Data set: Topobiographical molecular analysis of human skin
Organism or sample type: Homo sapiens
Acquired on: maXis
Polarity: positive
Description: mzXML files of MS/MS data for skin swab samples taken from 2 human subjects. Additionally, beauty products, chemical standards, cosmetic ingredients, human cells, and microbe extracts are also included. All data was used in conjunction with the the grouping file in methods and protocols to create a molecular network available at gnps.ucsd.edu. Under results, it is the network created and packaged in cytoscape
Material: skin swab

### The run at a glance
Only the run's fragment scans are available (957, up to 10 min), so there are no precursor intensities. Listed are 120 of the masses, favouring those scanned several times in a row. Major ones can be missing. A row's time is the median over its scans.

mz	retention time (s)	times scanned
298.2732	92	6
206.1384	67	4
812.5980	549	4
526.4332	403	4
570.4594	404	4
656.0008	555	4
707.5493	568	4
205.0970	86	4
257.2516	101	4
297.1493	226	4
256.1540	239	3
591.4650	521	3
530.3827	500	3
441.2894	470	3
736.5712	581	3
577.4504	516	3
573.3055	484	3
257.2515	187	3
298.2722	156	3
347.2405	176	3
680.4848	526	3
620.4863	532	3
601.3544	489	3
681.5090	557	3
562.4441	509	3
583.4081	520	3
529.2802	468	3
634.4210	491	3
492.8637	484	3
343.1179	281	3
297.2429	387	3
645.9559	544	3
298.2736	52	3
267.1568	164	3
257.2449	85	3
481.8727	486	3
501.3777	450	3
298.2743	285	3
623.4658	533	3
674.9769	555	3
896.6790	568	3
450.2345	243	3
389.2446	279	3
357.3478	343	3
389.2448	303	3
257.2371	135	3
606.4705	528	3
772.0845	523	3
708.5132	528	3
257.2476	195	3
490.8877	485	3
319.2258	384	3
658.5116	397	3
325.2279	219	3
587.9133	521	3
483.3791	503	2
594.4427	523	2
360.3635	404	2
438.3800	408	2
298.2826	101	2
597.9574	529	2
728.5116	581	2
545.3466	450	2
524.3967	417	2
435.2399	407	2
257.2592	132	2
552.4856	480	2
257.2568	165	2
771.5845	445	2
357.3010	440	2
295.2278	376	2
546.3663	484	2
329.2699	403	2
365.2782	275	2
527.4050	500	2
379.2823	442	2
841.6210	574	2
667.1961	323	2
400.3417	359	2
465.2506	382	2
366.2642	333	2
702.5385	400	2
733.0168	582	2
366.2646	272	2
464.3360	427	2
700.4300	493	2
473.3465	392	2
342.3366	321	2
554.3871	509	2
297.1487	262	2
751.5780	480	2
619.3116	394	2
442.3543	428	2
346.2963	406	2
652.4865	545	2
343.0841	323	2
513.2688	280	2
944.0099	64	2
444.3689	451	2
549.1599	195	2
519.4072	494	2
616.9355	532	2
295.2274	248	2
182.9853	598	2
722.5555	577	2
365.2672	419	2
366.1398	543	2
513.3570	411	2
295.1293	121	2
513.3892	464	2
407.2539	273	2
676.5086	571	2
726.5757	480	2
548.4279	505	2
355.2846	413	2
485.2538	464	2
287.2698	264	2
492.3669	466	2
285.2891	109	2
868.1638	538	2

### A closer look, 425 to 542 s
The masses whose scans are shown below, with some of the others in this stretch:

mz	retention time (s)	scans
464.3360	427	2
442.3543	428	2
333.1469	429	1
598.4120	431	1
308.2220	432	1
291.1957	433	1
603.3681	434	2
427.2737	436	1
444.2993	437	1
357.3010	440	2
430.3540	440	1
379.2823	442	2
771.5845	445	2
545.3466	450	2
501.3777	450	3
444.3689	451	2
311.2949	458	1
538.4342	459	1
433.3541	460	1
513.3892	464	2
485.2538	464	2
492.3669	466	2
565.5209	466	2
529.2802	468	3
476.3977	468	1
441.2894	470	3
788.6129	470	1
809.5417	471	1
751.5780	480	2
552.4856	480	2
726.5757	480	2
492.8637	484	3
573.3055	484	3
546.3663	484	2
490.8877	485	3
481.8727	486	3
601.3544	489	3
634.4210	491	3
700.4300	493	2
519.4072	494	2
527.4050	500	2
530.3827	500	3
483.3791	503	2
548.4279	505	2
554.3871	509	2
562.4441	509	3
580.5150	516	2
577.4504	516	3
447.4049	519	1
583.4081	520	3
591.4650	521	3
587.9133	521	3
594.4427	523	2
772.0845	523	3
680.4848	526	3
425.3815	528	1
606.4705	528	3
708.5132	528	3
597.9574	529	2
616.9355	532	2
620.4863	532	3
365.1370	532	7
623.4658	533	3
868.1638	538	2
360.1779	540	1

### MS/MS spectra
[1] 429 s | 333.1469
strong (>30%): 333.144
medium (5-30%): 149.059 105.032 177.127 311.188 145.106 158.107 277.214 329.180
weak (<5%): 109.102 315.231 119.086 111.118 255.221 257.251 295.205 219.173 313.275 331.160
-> [M+Na]+ of C20H22O3; best candidate, uncertain: Avobenzone, COc1ccc(C(=O)CC(=O)c2ccc(C(C)(C)C)cc2)cc1. This ion alone may not settle the call. Estimated probability 0.52.
Assigned peaks: 333.144 = C20H22NaO3+ precursor | 177.127 = C12H17O+ | 149.059 = C9H9O2+ | 119.086 = C9H11+ | 109.102 = C8H13+

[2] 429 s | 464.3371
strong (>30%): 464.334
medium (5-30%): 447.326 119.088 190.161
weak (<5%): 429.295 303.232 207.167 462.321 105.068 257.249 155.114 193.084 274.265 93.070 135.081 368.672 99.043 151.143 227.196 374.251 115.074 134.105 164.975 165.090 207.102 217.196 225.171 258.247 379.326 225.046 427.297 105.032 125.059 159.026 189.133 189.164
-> Tentative composition C25H47NNaO5+. This ion alone may not settle the call. Estimated probability 0.69.
Assigned peaks: 464.334 = C25H47NNaO5+ precursor | 207.102 = C12H15O3+ | 189.164 = C14H21+ | 165.090 = C10H13O2+ | 159.026 = C4H8NaO5+ | 135.081 = C9H11O+ | 125.059 = C7H9O2+ | 115.074 = C6H11O2+ | 93.070 = C7H9+

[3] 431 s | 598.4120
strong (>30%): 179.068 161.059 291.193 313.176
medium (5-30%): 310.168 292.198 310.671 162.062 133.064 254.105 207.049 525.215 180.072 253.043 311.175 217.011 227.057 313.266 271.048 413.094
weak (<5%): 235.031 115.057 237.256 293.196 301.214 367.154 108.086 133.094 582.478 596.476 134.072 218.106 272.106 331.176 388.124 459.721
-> Likely Octinoxate, CCCCC(CC)COC(=O)C=Cc1ccc(OC)cc1 (C18H26O3, [2M+NH4]+). Estimated probability 0.89. Likely class: Cinnamic acids and derivatives. This ion alone may not settle the call.
Assigned peaks: 313.176 = C20H25O3+ | 311.175 = C24H23+ | 301.214 = C20H29O2+ | 291.193 = C18H27O3+ | 272.106 = C19H14NO+ | 237.256 = C17H33+ | 179.068 = C10H11O3+ (piece *OC(=O)C=Cc1ccc(OC)cc1) | 161.059 = C10H9O2+ (piece *C(=O)C=Cc1ccc(OC)cc1) | 133.064 = C9H9O+ (piece *C=Cc1ccc(OC)cc1)

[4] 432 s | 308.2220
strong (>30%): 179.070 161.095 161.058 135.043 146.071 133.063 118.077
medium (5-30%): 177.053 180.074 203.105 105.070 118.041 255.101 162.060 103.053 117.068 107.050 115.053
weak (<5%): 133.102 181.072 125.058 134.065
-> Elutes with scan 3, and the two masses fit one molecule, C18H26O3, as [2M+NH4]+ there and [M+NH4]+ here. The ion is then C18H30NO3+.
Assigned peaks: 179.070 = C10H11O3+ | 161.095 = C11H13O+ | 161.058 = C10H9O2+ | 135.043 = C8H7O2+ | 133.102 = C10H13+ | 133.063 = C9H9O+ | 125.058 = C7H9O2+ | 117.068 = C9H9+ | 115.053 = C9H7+ | 107.050 = C7H7O+ | 105.070 = C8H9+ | 103.053 = C8H7+

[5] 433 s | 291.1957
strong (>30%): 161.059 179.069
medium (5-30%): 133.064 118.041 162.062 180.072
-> Appears at about the same time as scan 3, and the two masses fit one molecule, C18H26O3, as [2M+NH4]+ there and [M+H]+ here. C18H26O3, seen as [M+H]+; assigned to Octinoxate, CCCCC(CC)COC(=O)C=Cc1ccc(OC)cc1. Estimated probability 0.99.
Structure candidates for C18H26O3 [M+H]+, most likely first: Octinoxate, CCCCC(CC)COC(=O)C=Cc1ccc(OC)cc1: 0.99 | something else: 0.01
Assigned peaks: 179.069 = C10H11O3+ (piece *OC(=O)C=Cc1ccc(OC)cc1) | 161.059 = C10H9O2+ (piece *C(=O)C=Cc1ccc(OC)cc1) | 133.064 = C9H9O+ (piece *C=Cc1ccc(OC)cc1)

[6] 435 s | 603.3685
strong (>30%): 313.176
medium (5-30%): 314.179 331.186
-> Appears at about the same time as scan 3, and together they fit one molecule, C18H26O3, as [2M+NH4]+ there and [2M+Na]+ here. That would make the ion C36H52NaO6+.

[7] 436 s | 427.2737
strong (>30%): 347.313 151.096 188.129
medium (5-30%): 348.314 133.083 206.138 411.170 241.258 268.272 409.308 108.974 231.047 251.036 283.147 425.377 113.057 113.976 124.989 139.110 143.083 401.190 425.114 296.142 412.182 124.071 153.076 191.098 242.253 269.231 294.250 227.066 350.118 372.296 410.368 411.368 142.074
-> Tentatively 2-[2-(2-tetradecoxyethoxy)ethoxy]ethyl hydrogen sulfate, CCCCCCCCCCCCCCOCCOCCOCCOS(=O)(=O)O or a related isomer (C20H42O7S, [M+H]+). A better scan would help confirm this. Estimated probability 0.57.
Assigned peaks: 347.313 = C20H43O4+ (SO3 lost) | 269.231 = C17H33S+ | 153.076 = C5H13O5+ | 151.096 = C6H15O4+ | 139.110 = C9H15O+ | 124.989 = C2H5O4S+

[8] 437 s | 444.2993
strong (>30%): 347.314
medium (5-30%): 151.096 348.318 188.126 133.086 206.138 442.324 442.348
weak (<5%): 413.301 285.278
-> Elutes with scan 7, and together they fit one molecule, C20H42O7S, as [M+H]+ there and [M+NH4]+ here. That would make the ion C20H46NO7S+.
Assigned peaks: 347.314 = C20H43O4+ (H3NO3S lost) | 285.278 = C18H37O2+ | 206.138 = C9H20NO4+ | 188.126 = C9H18NO3+ | 151.096 = C6H15O4+ | 133.086 = C6H13O3+

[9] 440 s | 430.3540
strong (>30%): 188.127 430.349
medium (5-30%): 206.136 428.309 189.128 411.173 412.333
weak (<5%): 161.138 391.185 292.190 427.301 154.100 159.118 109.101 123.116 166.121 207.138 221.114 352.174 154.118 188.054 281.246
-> Tentative composition C24H48NO5+. A better scan would help confirm this. Estimated probability 0.65.
Assigned peaks: 430.349 = C24H48NO5+ precursor | 281.246 = C18H33O2+ | 221.114 = C13H17O3+ | 206.136 = C9H20NO4+ | 188.127 = C9H18NO3+ | 166.121 = C10H16NO+ | 159.118 = C12H15+ | 123.116 = C9H15+ | 109.101 = C8H13+

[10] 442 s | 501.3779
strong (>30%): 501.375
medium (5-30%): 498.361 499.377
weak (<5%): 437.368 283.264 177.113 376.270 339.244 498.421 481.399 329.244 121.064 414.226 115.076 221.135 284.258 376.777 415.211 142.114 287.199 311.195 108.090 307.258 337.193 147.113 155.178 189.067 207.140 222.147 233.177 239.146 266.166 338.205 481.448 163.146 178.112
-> Tentative composition C26H54NaO7+. This ion alone may not settle the call.

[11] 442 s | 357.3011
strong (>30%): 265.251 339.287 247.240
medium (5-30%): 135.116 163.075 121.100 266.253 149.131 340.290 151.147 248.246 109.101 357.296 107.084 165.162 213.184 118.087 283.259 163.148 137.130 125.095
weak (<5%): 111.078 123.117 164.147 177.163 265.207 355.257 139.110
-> C21H41O4+; most likely C21H40O4 as [M+H]+. No structure assigned. Estimated probability 0.97.
Assigned peaks: 357.296 = C21H41O4+ precursor | 339.287 = C21H39O3+ (H2O lost) | 283.259 = C18H35O2+ (C3H6O2 lost) | 265.251 = C18H33O+ (C3H8O3 lost) | 247.240 = C18H31+ | 213.184 = C13H25O2+ | 177.163 = C13H21+ | 165.162 = C12H21+ | 163.148 = C12H19+ | 151.147 = C11H19+ | 149.131 = C11H17+ | 139.110 = C9H15O+ | 135.116 = C10H15+ | 125.095 = C8H13O+ | 123.117 = C9H15+ | 121.100 = C9H13+ | 111.078 = C7H11O+ | 109.101 = C8H13+ | 107.084 = C8H11+

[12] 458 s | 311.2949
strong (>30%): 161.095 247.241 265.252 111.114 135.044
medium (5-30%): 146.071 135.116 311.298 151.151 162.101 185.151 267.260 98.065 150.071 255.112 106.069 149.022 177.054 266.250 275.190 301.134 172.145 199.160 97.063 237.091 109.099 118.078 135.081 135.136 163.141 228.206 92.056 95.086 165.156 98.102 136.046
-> Tentative composition C20H39O2+.

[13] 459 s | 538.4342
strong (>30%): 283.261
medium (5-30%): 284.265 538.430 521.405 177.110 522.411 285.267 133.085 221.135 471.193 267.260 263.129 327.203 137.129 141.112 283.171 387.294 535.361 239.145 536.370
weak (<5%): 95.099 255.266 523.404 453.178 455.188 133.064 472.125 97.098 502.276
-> Tentatively CCCCCCCCCCCCCCCC(=O)OCCOCCOCCOCCOCCOCCO or a related isomer (C28H56O8, [M+NH4]+). Estimated probability 0.59. Likely class: Fatty Acyls. A better scan would help confirm this.
Assigned peaks: 538.430 = C28H60NO8+ precursor | 521.405 = C28H57O8+ (NH3 lost) | 327.203 = C14H31O8+ | 283.261 = C18H35O2+ | 255.266 = C17H35O+ | 221.135 = C10H21O5+ | 133.064 = C9H9O+

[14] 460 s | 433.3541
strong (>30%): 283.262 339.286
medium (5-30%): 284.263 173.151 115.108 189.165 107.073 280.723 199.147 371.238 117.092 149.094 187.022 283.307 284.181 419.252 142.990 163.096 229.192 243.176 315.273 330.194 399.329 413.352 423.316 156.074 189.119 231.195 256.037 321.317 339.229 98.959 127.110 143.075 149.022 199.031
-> Tentatively 2-[2-[2-(2-hydroxyethoxy)ethoxy]ethoxy]ethyl hexadecanoate, CCCCCCCCCCCCCCCC(=O)OCCOCCOCCOCCO or a related isomer (C24H48O6, [M+H]+). Estimated probability 0.68. Likely class: Fatty Acyls. A better scan would help confirm this.
Assigned peaks: 339.286 = C21H39O3+ | 321.317 = C22H41O+ | 283.262 = C18H35O2+ | 231.195 = C13H27O3+ | 229.192 = C17H25+ | 199.147 = C15H19+ | 173.151 = C10H21O2+ | 163.096 = C7H15O4+ | 149.094 = C10H13O+ | 127.110 = C8H15O+ | 117.092 = C6H13O2+

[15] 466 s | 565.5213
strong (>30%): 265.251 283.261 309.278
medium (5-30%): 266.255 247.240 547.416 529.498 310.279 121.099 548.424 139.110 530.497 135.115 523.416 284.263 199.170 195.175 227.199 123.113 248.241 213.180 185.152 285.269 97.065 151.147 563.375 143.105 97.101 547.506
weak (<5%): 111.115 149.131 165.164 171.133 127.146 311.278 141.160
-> Composition C36H69O4+; not identified further. Estimated probability 1.00.
Assigned peaks: 547.506 = C36H67O3+ (H2O lost) | 529.498 = C36H65O2+ (2 H2O lost) | 309.278 = C20H37O2+ | 283.261 = C18H35O2+ | 265.251 = C18H33O+ | 247.240 = C18H31+ | 227.199 = C14H27O2+ | 199.170 = C12H23O2+ | 195.175 = C13H23O+ | 185.152 = C11H21O2+ | 165.164 = C12H21+ | 151.147 = C11H19+ | 149.131 = C11H17+ | 143.105 = C8H15O2+ | 139.110 = C9H15O+ | 135.115 = C10H15+ | 127.146 = C9H19+ | 121.099 = C9H13+ | 111.115 = C8H15+ | 97.101 = C7H13+ | 97.065 = C6H9O+

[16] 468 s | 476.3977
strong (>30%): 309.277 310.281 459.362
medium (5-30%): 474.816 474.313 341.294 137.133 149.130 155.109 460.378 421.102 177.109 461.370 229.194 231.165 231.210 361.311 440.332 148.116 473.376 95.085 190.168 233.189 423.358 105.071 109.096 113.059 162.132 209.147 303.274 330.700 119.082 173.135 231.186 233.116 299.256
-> C26H54NO6+; most likely C26H50O6 as [M+NH4]+. No structure assigned. Much of the strong signal is not assigned to this ion.

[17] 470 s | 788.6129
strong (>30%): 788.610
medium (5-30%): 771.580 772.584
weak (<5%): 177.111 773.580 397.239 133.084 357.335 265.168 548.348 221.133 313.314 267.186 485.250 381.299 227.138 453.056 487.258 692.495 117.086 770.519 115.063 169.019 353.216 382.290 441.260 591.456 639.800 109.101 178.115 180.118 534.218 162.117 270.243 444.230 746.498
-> Tentatively CCCCCCCCCCCCCCCCOCCOCCOCCOCCOCCOCCOCCOCCOCCOCCOCCOCCO or a related isomer (C40H82O13, [M+NH4]+). Estimated probability 0.64.
Assigned peaks: 788.610 = C40H86NO13+ precursor | 771.580 = C40H83O13+ (NH3 lost) | 382.290 = C22H40NO4+ | 381.299 = C23H41O4+ | 357.335 = C22H45O3+ | 353.216 = C16H33O8+ | 270.243 = C16H32NO2+ | 221.133 = C17H17+ | 177.111 = C8H17O4+ | 133.084 = C6H13O3+ | 109.101 = C8H13+

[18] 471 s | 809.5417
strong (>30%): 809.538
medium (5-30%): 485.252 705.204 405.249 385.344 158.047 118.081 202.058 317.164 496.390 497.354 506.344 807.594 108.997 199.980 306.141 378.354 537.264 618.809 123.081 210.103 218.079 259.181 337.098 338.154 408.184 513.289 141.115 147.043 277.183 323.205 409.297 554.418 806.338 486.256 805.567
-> Appears at about the same time as scan 17, and the two masses fit one molecule, C40H82O13, as [M+NH4]+ there and [M+K]+ here. The ion is then C40H82KO13+.
Assigned peaks: 809.538 = C40H82KO13+ precursor | 537.264 = C23H46KO11+ | 513.289 = C23H45O12+ | 497.354 = C27H54KO5+ | 485.252 = C21H41O12+ | 409.297 = C24H41O5+ | 385.344 = C27H45O+ | 323.205 = C15H31O7+ | 317.164 = C21H26K+ | 259.181 = C16H28K+ | 147.043 = C9H7O2+ | 123.081 = C8H11O+

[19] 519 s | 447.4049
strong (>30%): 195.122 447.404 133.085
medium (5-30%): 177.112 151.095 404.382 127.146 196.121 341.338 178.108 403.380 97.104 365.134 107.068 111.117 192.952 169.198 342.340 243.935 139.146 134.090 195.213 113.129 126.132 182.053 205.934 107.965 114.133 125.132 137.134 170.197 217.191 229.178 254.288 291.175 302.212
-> C26H55O5+; most likely C26H54O5 as [M+H]+. No structure assigned. Estimated probability 0.83.
Structure candidates for C26H54O5 [M+H]+, most likely first: 2-[2-[2-(2-octadecoxyethoxy)ethoxy]ethoxy]ethanol, CCCCCCCCCCCCCCCCCCOCCOCCOCCOCCO: 0.38 | something else: 0.62
Assigned peaks: 447.404 = C26H55O5+ precursor | 403.380 = C24H51O4+ (C2H4O lost) | 341.338 = C22H45O2+ | 229.178 = C13H25O3+ | 195.122 = C8H19O5+ | 151.095 = C6H15O4+ | 139.146 = C10H19+ | 137.134 = C10H17+ | 127.146 = C9H19+ | 125.132 = C9H17+ | 111.117 = C8H15+ | 107.068 = C4H11O3+

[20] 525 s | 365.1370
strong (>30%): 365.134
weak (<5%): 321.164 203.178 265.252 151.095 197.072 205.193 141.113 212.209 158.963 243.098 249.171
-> Tentative composition C20H22NaO5+. A better scan would help confirm this.

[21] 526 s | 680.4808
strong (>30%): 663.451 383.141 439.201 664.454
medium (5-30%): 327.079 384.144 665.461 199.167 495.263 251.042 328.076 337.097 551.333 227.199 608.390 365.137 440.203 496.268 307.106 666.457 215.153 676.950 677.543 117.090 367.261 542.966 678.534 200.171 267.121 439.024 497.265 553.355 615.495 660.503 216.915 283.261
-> Likely Tris(2,4-di-tert-butylphenyl)phosphate, CC(C)(C)c1ccc(OP(=O)(Oc2ccc(C(C)(C)C)cc2C(C)(C)C)Oc2ccc(C(C)(C)C)cc2C(C)(C)C)c(C(C)(C)C)c1 (C42H63O4P, [M+NH4]+). Estimated probability 0.80.
Structure candidates for C42H63O4P [M+NH4]+, most likely first: Tris(2,4-di-tert-butylphenyl)phosphate, CC(C)(C)c1ccc(OP(=O)(Oc2ccc(C(C)(C)C)cc2C(C)(C)C)Oc2ccc(C(C)(C)C)cc2C(C)(C)C)c(C(C)(C)C)c1: 0.80 | something else: 0.20
Assigned peaks: 663.451 = C42H64O4P+ (NH3 lost) | 608.390 = C37H55NO4P+ (C5H12 lost) | 495.263 = C30H40O4P+ | 439.201 = C26H32O4P+ | 383.141 = C22H24O4P+ | 307.106 = C16H20O4P+

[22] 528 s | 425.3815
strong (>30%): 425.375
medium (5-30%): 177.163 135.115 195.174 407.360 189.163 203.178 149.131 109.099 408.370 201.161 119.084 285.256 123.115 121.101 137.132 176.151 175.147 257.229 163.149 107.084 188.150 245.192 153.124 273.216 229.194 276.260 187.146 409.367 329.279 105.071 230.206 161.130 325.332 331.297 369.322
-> Tentative composition C30H49O+. Estimated probability 0.86.
Assigned peaks: 425.375 = C30H49O+ precursor | 331.297 = C23H39O+ (C7H10 lost) | 329.279 = C23H37O+ (C7H12 lost) | 285.256 = C21H33+ | 273.216 = C19H29O+ | 229.194 = C17H25+ | 203.178 = C15H23+ | 201.161 = C15H21+ | 195.174 = C13H23O+ | 189.163 = C14H21+ | 187.146 = C14H19+ | 177.163 = C13H21+ | 175.147 = C13H19+ | 163.149 = C12H19+ | 161.130 = C12H17+ | 149.131 = C11H17+ | 137.132 = C10H17+ | 135.115 = C10H15+ | 123.115 = C9H15+ | 121.101 = C9H13+ | 119.084 = C9H11+ | 109.099 = C8H13+ | 107.084 = C8H11+ | 105.071 = C8H9+

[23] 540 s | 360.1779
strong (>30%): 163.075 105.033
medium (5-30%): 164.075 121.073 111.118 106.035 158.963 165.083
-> Likely Di(propylene glycol) dibenzoate, CC(COCC(C)OC(=O)c1ccccc1)OC(=O)c1ccccc1 or a close isomer (C20H22O5, [M+NH4]+). Estimated probability 0.82. Likely class: Benzene and substituted derivatives.
Structure candidates for C20H22O5 [M+NH4]+, most likely first: Di(propylene glycol) dibenzoate, CC(COCC(C)OC(=O)c1ccccc1)OC(=O)c1ccccc1: 0.34 | 2-(2-benzoyloxypropoxy)propyl benzoate, CC(COC(=O)c1ccccc1)OCC(C)OC(=O)c1ccccc1: 0.14 | 2-(1-benzoyloxypropan-2-yloxy)propyl benzoate, CC(COC(=O)c1ccccc1)OC(C)COC(=O)c1ccccc1: 0.06 | 3-(3-benzoyloxypropoxy)propyl benzoate, O=C(OCCCOCCCOC(=O)c1ccccc1)c1ccccc1: 0.04 | something else: 0.42
Assigned peaks: 163.075 = C10H11O2+ | 105.033 = C7H5O+

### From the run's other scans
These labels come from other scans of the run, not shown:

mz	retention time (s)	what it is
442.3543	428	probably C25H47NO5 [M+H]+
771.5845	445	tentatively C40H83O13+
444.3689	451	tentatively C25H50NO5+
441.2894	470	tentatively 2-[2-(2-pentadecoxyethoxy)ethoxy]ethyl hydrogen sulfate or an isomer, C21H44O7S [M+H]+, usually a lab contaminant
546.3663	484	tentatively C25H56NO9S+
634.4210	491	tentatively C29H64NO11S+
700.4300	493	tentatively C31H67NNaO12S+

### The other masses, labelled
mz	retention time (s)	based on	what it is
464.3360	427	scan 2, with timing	probably [M+Na]+ of the molecule that gives 442.3543 (C25H47NO5)
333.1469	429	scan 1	tentatively Avobenzone, C20H22O3 [M+Na]+
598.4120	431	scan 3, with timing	probably [2M+NH4]+ of the molecule that gives 291.1957 (Octinoxate), usually a lab contaminant
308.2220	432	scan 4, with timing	probably [M+NH4]+ of the molecule that gives 291.1957 (Octinoxate), usually a lab contaminant
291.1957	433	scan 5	Octinoxate, C18H26O3 [M+H]+, usually a lab contaminant
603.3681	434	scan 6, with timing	probably [2M+Na]+ of the molecule that gives 291.1957 (Octinoxate), usually a lab contaminant
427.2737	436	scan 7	tentatively 2-[2-(2-tetradecoxyethoxy)ethoxy]ethyl hydrogen sulfate or an isomer, C20H42O7S [M+H]+, usually a lab contaminant
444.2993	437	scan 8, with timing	probably [M+NH4]+ of the molecule that gives 427.2737 (C20H42O7S), usually a lab contaminant
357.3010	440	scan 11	probably C21H40O4 [M+H]+
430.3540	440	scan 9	tentatively C24H48NO5+
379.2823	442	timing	probably [M+Na]+ of the molecule that gives 357.3010 (C21H40O4)
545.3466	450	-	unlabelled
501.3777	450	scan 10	tentatively C26H54NaO7+
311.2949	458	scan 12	tentatively C20H39O2+
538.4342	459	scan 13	tentatively CCCCCCCCCCCCCCCC(=O)OCCOCCOCCOCCOCCOCCO or an isomer, C28H56O8 [M+NH4]+, usually a lab contaminant
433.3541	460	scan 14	tentatively 2-[2-[2-(2-hydroxyethoxy)ethoxy]ethoxy]ethyl hexadecanoate or an isomer, C24H48O6 [M+H]+, usually a lab contaminant
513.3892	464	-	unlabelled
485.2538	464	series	likely a PEG-type polymer or detergent, in a series 44.026 Da apart in neutral mass
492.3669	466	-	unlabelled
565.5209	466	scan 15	C36H69O4+
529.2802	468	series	likely a PEG-type polymer or detergent, in a series 44.026 Da apart in neutral mass
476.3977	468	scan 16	probably C26H50O6 [M+NH4]+ (the spectrum may be mixed)
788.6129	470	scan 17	tentatively CCCCCCCCCCCCCCCCOCCOCCOCCOCCOCCOCCOCCOCCOCCOCCOCCOCCO or an isomer, C40H82O13 [M+NH4]+, usually a lab contaminant
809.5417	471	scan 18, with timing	probably [M+K]+ of the molecule that gives 788.6129 (C40H82O13), usually a lab contaminant
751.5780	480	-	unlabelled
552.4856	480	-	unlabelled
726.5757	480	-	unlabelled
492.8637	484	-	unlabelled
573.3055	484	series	likely a PEG-type polymer or detergent, in a series 44.026 Da apart in neutral mass
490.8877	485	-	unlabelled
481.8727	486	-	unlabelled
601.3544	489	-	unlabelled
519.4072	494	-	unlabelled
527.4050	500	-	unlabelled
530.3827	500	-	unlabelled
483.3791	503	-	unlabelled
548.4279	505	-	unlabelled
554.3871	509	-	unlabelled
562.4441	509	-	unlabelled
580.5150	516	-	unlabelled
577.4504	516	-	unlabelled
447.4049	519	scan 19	probably C26H54O5 [M+H]+
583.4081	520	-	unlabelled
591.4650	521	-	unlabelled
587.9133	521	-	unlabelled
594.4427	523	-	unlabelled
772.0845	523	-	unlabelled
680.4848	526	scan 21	likely Tris(2,4-di-tert-butylphenyl)phosphate, C42H63O4P [M+NH4]+, usually a lab contaminant
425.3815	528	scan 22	tentatively C30H49O+
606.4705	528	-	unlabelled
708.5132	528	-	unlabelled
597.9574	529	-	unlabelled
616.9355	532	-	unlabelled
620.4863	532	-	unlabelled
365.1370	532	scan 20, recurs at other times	tentatively C20H22NaO5+ (perhaps background, or a peak's tail)
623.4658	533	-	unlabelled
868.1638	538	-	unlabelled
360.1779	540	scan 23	likely Di(propylene glycol) dibenzoate or an isomer, C20H22O5 [M+NH4]+, usually a lab contaminant

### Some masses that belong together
- At 428 s, 2 masses probably come from one molecule, C25H47NO5: 442.3543 [M+H]+ and 464.3360 [M+Na]+.
- At 433 s, 4 masses probably come from one molecule, Octinoxate (C18H26O3), usually a lab contaminant: 291.1957 [M+H]+, 308.2220 [M+NH4]+, 603.3681 [2M+Na]+ and 598.4120 [2M+NH4]+.
- At 436 s, 2 masses probably come from one molecule, tentatively 2-[2-(2-tetradecoxyethoxy)ethoxy]ethyl hydrogen sulfate or an isomer (C20H42O7S), usually a lab contaminant: 427.2737 [M+H]+ and 444.2993 [M+NH4]+.
- At 440 s, 2 masses probably come from one molecule, C21H40O4: 357.3010 [M+H]+ and 379.2823 [M+Na]+.
- At 470 s, 2 masses probably come from one molecule, tentatively CCCCCCCCCCCCCCCCOCCOCCOCCOCCOCCOCCOCCOCCOCCOCCOCCOCCO or an isomer (C40H82O13), usually a lab contaminant: 788.6129 [M+NH4]+ and 809.5417 [M+K]+.